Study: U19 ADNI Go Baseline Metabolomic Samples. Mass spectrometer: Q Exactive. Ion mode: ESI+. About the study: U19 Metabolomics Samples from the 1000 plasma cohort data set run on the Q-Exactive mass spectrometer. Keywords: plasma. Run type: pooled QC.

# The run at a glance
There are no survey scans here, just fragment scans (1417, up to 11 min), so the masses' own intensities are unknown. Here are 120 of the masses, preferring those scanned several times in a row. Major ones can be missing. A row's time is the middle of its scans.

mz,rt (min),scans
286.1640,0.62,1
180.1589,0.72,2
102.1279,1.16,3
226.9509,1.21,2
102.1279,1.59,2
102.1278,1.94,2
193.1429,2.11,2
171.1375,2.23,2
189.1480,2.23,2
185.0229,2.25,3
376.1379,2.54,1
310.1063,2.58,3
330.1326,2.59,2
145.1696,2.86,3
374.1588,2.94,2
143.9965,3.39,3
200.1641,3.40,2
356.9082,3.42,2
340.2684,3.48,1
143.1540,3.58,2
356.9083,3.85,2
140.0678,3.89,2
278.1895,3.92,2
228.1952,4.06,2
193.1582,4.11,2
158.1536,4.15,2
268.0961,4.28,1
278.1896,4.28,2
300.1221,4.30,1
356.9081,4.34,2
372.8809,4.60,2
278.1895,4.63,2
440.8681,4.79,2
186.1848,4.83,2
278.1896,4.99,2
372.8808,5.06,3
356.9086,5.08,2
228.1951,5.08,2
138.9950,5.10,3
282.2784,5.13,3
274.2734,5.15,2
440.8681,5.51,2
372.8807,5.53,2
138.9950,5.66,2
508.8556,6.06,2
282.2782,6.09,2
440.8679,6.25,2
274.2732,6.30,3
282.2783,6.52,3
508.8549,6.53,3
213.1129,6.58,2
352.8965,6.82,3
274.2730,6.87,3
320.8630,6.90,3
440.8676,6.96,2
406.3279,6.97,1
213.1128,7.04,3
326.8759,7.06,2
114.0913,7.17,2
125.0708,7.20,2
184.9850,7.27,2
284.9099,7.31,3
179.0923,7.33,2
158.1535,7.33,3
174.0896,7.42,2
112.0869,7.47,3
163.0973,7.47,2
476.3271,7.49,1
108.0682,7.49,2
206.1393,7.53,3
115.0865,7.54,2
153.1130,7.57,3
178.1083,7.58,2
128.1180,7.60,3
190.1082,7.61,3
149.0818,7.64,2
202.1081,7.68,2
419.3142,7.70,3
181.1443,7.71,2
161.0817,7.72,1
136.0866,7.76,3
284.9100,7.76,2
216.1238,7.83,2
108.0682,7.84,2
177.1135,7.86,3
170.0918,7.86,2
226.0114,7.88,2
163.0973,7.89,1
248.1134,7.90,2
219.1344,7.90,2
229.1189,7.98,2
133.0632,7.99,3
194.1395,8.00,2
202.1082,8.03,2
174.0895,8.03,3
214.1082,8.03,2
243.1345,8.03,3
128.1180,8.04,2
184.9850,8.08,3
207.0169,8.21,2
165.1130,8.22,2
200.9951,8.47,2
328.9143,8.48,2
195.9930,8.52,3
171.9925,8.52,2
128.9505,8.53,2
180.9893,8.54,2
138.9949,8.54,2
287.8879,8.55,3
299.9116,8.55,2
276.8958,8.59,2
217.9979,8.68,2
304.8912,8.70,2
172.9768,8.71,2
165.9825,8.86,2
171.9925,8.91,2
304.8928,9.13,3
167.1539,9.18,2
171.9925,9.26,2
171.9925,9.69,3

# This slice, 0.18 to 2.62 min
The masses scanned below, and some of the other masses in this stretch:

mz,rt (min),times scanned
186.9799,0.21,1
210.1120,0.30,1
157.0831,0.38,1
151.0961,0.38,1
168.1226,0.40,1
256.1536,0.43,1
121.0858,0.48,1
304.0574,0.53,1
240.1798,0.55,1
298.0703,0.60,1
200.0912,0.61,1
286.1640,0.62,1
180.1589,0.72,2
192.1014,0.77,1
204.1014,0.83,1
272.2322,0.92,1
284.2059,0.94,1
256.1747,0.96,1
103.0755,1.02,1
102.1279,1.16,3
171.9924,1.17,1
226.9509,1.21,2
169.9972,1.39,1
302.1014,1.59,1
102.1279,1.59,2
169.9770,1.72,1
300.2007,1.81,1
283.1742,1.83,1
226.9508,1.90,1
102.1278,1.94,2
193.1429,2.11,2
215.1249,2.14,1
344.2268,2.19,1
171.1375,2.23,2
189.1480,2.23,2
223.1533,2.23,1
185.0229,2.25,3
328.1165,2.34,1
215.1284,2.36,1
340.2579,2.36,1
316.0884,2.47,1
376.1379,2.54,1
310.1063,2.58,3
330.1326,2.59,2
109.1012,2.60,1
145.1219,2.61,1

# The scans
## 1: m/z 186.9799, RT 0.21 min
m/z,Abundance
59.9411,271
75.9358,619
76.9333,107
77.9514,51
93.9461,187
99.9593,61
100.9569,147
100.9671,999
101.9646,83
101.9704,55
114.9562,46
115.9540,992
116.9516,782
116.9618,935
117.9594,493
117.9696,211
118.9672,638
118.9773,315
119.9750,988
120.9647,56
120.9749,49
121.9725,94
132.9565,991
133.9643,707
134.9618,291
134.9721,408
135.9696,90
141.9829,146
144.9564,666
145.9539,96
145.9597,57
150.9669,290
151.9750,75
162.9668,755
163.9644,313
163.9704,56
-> Likely inorganic or metal-containing ion. Estimated probability 0.80.

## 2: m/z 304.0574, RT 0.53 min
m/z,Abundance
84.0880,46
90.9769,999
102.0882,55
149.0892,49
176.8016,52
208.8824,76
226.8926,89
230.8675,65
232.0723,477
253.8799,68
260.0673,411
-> Ion formula C16H11NNaO4+; adduct and structure open. This ion alone may not settle the call. Some main peaks are unassigned, so the spectrum may be mixed.

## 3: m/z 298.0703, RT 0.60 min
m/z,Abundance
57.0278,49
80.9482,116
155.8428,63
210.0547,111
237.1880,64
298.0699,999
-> Best ion formula, uncertain: C16H12NO5+. A better scan would help confirm this.

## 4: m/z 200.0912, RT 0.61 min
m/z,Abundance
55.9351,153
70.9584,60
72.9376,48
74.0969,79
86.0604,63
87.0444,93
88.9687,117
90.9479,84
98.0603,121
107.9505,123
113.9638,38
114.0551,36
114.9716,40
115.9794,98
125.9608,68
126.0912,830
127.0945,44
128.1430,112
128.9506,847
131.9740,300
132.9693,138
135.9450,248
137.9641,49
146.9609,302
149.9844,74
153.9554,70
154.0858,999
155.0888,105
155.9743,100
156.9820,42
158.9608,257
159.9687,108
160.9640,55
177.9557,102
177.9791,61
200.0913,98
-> Ion formula C9H14NO4+; adduct and structure open. This ion alone may not settle the call. Some main peaks are unassigned, so the spectrum may be mixed.

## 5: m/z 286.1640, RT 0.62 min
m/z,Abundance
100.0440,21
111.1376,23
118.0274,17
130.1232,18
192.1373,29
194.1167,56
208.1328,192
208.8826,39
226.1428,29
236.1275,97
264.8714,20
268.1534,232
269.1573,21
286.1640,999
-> Best ion formula, uncertain: C14H24NO5+. Estimated probability 0.84.
Fragment ions: m/z 130.1232 C7H16NO+; m/z 192.1373 C12H18NO+ loss of C2H6O4; m/z 194.1167 C11H16NO2+ loss of C3H8O3; m/z 208.1328 C12H18NO2+ loss of C2H6O3; m/z 226.1428 C12H20NO3+ loss of C2H4O2; m/z 236.1275 C13H18NO3+; m/z 268.1534 C14H22NO4+ loss of H2O; m/z 286.1640 C14H24NO5+ (precursor)

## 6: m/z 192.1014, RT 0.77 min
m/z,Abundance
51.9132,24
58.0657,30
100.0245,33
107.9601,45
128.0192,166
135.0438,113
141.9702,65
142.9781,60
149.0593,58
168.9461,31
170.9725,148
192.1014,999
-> Best ion formula, uncertain: C11H14NO2+. A better scan would help confirm this.

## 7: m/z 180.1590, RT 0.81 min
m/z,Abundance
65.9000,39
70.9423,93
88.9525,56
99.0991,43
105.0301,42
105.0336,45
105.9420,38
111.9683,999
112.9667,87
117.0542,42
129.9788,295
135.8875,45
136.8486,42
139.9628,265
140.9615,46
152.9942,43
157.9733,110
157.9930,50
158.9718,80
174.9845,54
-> Likely inorganic or metal-containing ion. Estimated probability 0.80.

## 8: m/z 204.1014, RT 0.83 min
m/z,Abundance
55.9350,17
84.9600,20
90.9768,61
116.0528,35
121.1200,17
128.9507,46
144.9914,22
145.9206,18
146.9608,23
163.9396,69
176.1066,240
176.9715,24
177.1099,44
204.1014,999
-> Best ion formula, uncertain: C12H14NO2+. Possibly formed in the source.

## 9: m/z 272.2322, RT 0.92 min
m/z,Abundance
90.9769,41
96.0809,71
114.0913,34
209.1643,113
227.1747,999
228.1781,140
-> Mass differences fit C2H7N to 227.1747. Candidate ion formulas, none certain: C14H30N3O2+, score 0.52. If right, neutral C14H29N3O2, [M+H]+. Under C14H30N3O2+: peaks explained: 227.1747 C12H23N2O2+, 209.1643 C12H21N2O+, 96.0809 C6H10N+.

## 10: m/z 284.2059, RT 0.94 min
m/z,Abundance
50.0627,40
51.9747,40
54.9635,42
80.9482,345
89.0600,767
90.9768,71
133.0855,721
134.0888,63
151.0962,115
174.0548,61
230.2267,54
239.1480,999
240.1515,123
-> Ion C12H30NO6+, likely [M+NH4]+ of C12H26O6; structure open. Estimated probability 0.82.
Possible structures for C12H26O6 [M+NH4]+ (probability): 3,6,9,12,15-Pentaoxaheptadecan-1-ol, CCOCCOCCOCCOCCOCCO (0.28); not listed (0.72)
Fragment ions: m/z 89.0600 C4H9O2+; m/z 133.0855 C6H13O3+; m/z 151.0962 C6H15O4+; m/z 239.1480 C10H23O6+ loss of C2H7N

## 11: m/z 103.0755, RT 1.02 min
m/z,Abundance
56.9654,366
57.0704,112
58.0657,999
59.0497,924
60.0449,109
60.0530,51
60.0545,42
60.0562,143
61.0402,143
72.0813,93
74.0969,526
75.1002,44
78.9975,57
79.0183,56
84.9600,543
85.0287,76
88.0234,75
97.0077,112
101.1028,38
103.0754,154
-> Best ion formula, uncertain: C5H11O2+. This spectrum alone may not be enough to confirm it.

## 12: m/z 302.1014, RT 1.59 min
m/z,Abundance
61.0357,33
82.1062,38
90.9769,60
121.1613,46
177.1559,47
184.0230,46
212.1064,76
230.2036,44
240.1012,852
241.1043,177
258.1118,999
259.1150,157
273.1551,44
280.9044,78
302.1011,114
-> Mass differences fit CO2 to 258.1118. Candidate ion formulas, none certain: C16H16NO5+, score 0.83. If right, neutral C16H15NO5, [M+H]+. Under C16H16NO5+: peaks explained: 258.1118 C15H16NO3+, 240.1012 C15H14NO2+, 212.1064 C14H14NO+, 184.0230 C7H6NO5+.

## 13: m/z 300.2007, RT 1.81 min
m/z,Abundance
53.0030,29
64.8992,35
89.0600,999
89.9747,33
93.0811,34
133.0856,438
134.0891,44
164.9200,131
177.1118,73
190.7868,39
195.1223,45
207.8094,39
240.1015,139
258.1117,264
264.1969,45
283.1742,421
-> [M+NH4]+ of C12H26O7: Hexaethylene glycol, OCCOCCOCCOCCOCCOCCO. Estimated probability 0.90. Likely class: Organooxygen compounds.
Possible structures for C12H26O7 [M+NH4]+ (probability): Hexaethylene glycol, OCCOCCOCCOCCOCCOCCO (0.90); not listed (0.10)
Fragment ions: m/z 89.0600 C4H9O2+; m/z 133.0856 C6H13O3+; m/z 195.1223 C8H19O5+; m/z 283.1742 C12H27O7+ loss of NH3

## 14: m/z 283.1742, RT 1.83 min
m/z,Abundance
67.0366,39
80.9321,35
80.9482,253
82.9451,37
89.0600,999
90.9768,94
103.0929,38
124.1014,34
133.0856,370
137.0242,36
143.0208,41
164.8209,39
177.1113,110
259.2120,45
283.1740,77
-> Elutes with scan 13, and together they fit one molecule, C12H26O7, as [M+NH4]+ there and [M+H]+ here. [M+H]+ of C12H26O7; best candidate, uncertain: Hexaethylene glycol, OCCOCCOCCOCCOCCOCCO. This ion alone may not settle the call. Estimated probability 0.55.
Fragment ions: m/z 89.0600 C4H9O2+; m/z 133.0856 C6H13O3+; m/z 177.1113 C8H17O4+; m/z 283.1740 C12H27O7+ (precursor)

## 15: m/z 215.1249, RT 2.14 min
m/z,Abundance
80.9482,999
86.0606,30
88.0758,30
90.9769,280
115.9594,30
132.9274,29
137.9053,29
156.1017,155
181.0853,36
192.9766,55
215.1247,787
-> Ion formula C9H20NaO4+; adduct and structure open. This ion alone may not settle the call. Some main peaks are unassigned, so the spectrum may be mixed.

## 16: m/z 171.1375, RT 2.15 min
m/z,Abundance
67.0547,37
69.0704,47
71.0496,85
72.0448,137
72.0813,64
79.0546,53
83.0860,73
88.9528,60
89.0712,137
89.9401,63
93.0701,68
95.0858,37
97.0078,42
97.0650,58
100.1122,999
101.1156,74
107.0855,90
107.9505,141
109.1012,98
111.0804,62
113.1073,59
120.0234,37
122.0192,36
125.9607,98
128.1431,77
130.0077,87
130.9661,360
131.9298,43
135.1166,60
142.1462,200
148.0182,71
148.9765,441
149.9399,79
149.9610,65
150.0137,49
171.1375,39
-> Ion C10H19O2+, likely [M+H]+ of C10H18O2; structure open. Some main peaks are unassigned, so the spectrum may be mixed.

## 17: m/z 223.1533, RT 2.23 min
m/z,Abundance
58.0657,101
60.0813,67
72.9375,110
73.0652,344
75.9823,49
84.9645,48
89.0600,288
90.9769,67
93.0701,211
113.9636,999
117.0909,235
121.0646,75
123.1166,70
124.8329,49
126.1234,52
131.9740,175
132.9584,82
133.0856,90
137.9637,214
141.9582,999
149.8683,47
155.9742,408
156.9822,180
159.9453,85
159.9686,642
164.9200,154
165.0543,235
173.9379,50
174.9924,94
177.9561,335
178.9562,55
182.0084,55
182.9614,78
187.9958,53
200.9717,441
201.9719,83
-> Best ion formula, uncertain: C10H23O5+. Some main peaks are unassigned, so the spectrum may be mixed.

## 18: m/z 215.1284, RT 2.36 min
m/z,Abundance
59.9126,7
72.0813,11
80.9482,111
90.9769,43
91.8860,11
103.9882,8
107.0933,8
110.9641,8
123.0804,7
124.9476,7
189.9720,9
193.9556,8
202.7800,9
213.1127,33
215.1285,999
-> Low-mass fragments fit 123.0804 C8H11O+, 72.0813 C4H10N+.

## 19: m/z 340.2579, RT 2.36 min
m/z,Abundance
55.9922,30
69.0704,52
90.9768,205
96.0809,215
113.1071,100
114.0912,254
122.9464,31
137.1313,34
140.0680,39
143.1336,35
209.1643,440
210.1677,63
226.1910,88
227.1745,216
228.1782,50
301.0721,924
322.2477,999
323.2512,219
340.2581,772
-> Best ion formula, uncertain: C18H34N3O3+. Estimated probability 0.61.
Possible structures for C18H33N3O3 [M+H]+ (probability): O=C1CCCCCNC(=O)CCCCCNC(=O)CCCCCN1 (0.48); not listed (0.52)
Fragment ions: m/z 69.0704 C5H9+; m/z 96.0809 C6H10N+; m/z 113.1071 C6H13N2+; m/z 114.0912 C6H12NO+; m/z 209.1643 C12H21N2O+; m/z 226.1910 C12H24N3O+; m/z 227.1745 C12H23N2O2+; m/z 322.2477 C18H32N3O2+ loss of H2O; m/z 340.2581 C18H34N3O3+ (precursor)

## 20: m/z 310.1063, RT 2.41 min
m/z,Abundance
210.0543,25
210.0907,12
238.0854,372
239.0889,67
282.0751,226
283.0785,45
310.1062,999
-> Best ion formula, uncertain: C18H16NO4+. Estimated probability 0.58.
Fragment ions: m/z 210.0543 C13H8NO2+; m/z 238.0854 C15H12NO2+ loss of C3H4O2; m/z 282.0751 C16H12NO4+ loss of C2H4; m/z 310.1062 C18H16NO4+ (precursor)

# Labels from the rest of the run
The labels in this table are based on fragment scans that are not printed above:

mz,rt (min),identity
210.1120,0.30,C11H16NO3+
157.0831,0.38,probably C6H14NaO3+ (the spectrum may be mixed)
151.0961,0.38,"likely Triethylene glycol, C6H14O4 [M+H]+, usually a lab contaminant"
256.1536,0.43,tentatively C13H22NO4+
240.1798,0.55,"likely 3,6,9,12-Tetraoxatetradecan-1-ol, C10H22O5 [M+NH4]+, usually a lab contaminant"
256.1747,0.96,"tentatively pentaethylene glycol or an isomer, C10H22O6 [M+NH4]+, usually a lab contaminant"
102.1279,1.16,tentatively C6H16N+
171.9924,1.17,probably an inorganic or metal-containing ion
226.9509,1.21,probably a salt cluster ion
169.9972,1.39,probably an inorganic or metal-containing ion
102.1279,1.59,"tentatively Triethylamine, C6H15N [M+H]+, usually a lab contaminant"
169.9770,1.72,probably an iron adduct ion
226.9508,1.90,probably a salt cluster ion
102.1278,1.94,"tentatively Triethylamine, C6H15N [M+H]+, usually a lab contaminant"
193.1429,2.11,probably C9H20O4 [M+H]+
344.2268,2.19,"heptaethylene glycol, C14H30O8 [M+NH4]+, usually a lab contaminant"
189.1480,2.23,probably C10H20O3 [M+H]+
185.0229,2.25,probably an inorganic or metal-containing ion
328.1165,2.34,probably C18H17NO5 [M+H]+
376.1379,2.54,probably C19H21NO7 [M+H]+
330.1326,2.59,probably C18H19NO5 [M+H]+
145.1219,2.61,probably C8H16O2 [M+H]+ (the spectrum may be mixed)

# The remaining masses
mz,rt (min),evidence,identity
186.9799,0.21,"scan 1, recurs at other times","probably an inorganic or metal-containing ion (perhaps background, or a peak's tail)"
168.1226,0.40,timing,"probably [M+NH4]+ of the molecule that gives 151.0961 (likely Triethylene glycol), usually a lab contaminant"
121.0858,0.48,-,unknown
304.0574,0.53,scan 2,probably C16H11NNaO4+ (the spectrum may be mixed)
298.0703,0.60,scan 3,tentatively C16H12NO5+
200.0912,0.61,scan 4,probably C9H14NO4+ (the spectrum may be mixed)
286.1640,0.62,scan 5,tentatively C14H24NO5+
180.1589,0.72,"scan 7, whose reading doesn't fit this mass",unknown
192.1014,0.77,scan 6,tentatively C11H14NO2+
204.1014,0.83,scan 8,tentatively C12H14NO2+
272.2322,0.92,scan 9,unknown
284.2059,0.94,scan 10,probably C12H26O6 [M+NH4]+
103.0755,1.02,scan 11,tentatively C5H11O2+
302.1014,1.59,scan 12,unknown
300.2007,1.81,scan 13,"Hexaethylene glycol, C12H26O7 [M+NH4]+, usually a lab contaminant"
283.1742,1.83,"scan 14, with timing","probably [M+H]+ of the molecule that gives 300.2007 (Hexaethylene glycol), usually a lab contaminant"
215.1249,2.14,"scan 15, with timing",probably [M+Na]+ of the molecule that gives 193.1429 (C9H20O4)
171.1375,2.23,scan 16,probably C10H18O2 [M+H]+ (the spectrum may be mixed)
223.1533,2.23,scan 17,tentatively C10H23O5+ (the spectrum may be mixed)
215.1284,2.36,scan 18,unknown
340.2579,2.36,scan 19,tentatively C18H34N3O3+
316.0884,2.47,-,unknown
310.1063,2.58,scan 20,tentatively C18H16NO4+
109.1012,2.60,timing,probably [M+H-2H2O]+ of the molecule that gives 145.1219 (C8H16O2)

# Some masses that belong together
- At 0.38 min, 2 masses probably come from one molecule, likely Triethylene glycol (C6H14O4), usually a lab contaminant: 151.0961 [M+H]+ and 168.1226 [M+NH4]+.
- At 1.81 min, 2 masses probably come from one molecule, Hexaethylene glycol (C12H26O7), usually a lab contaminant: 300.2007 [M+NH4]+ and 283.1742 [M+H]+.
- At 2.11 min, 2 masses probably come from one molecule, C9H20O4: 193.1429 [M+H]+ and 215.1249 [M+Na]+.
- At 2.61 min, 2 masses probably come from one molecule, C8H16O2: 145.1219 [M+H]+ and 109.1012 [M+H-2H2O]+.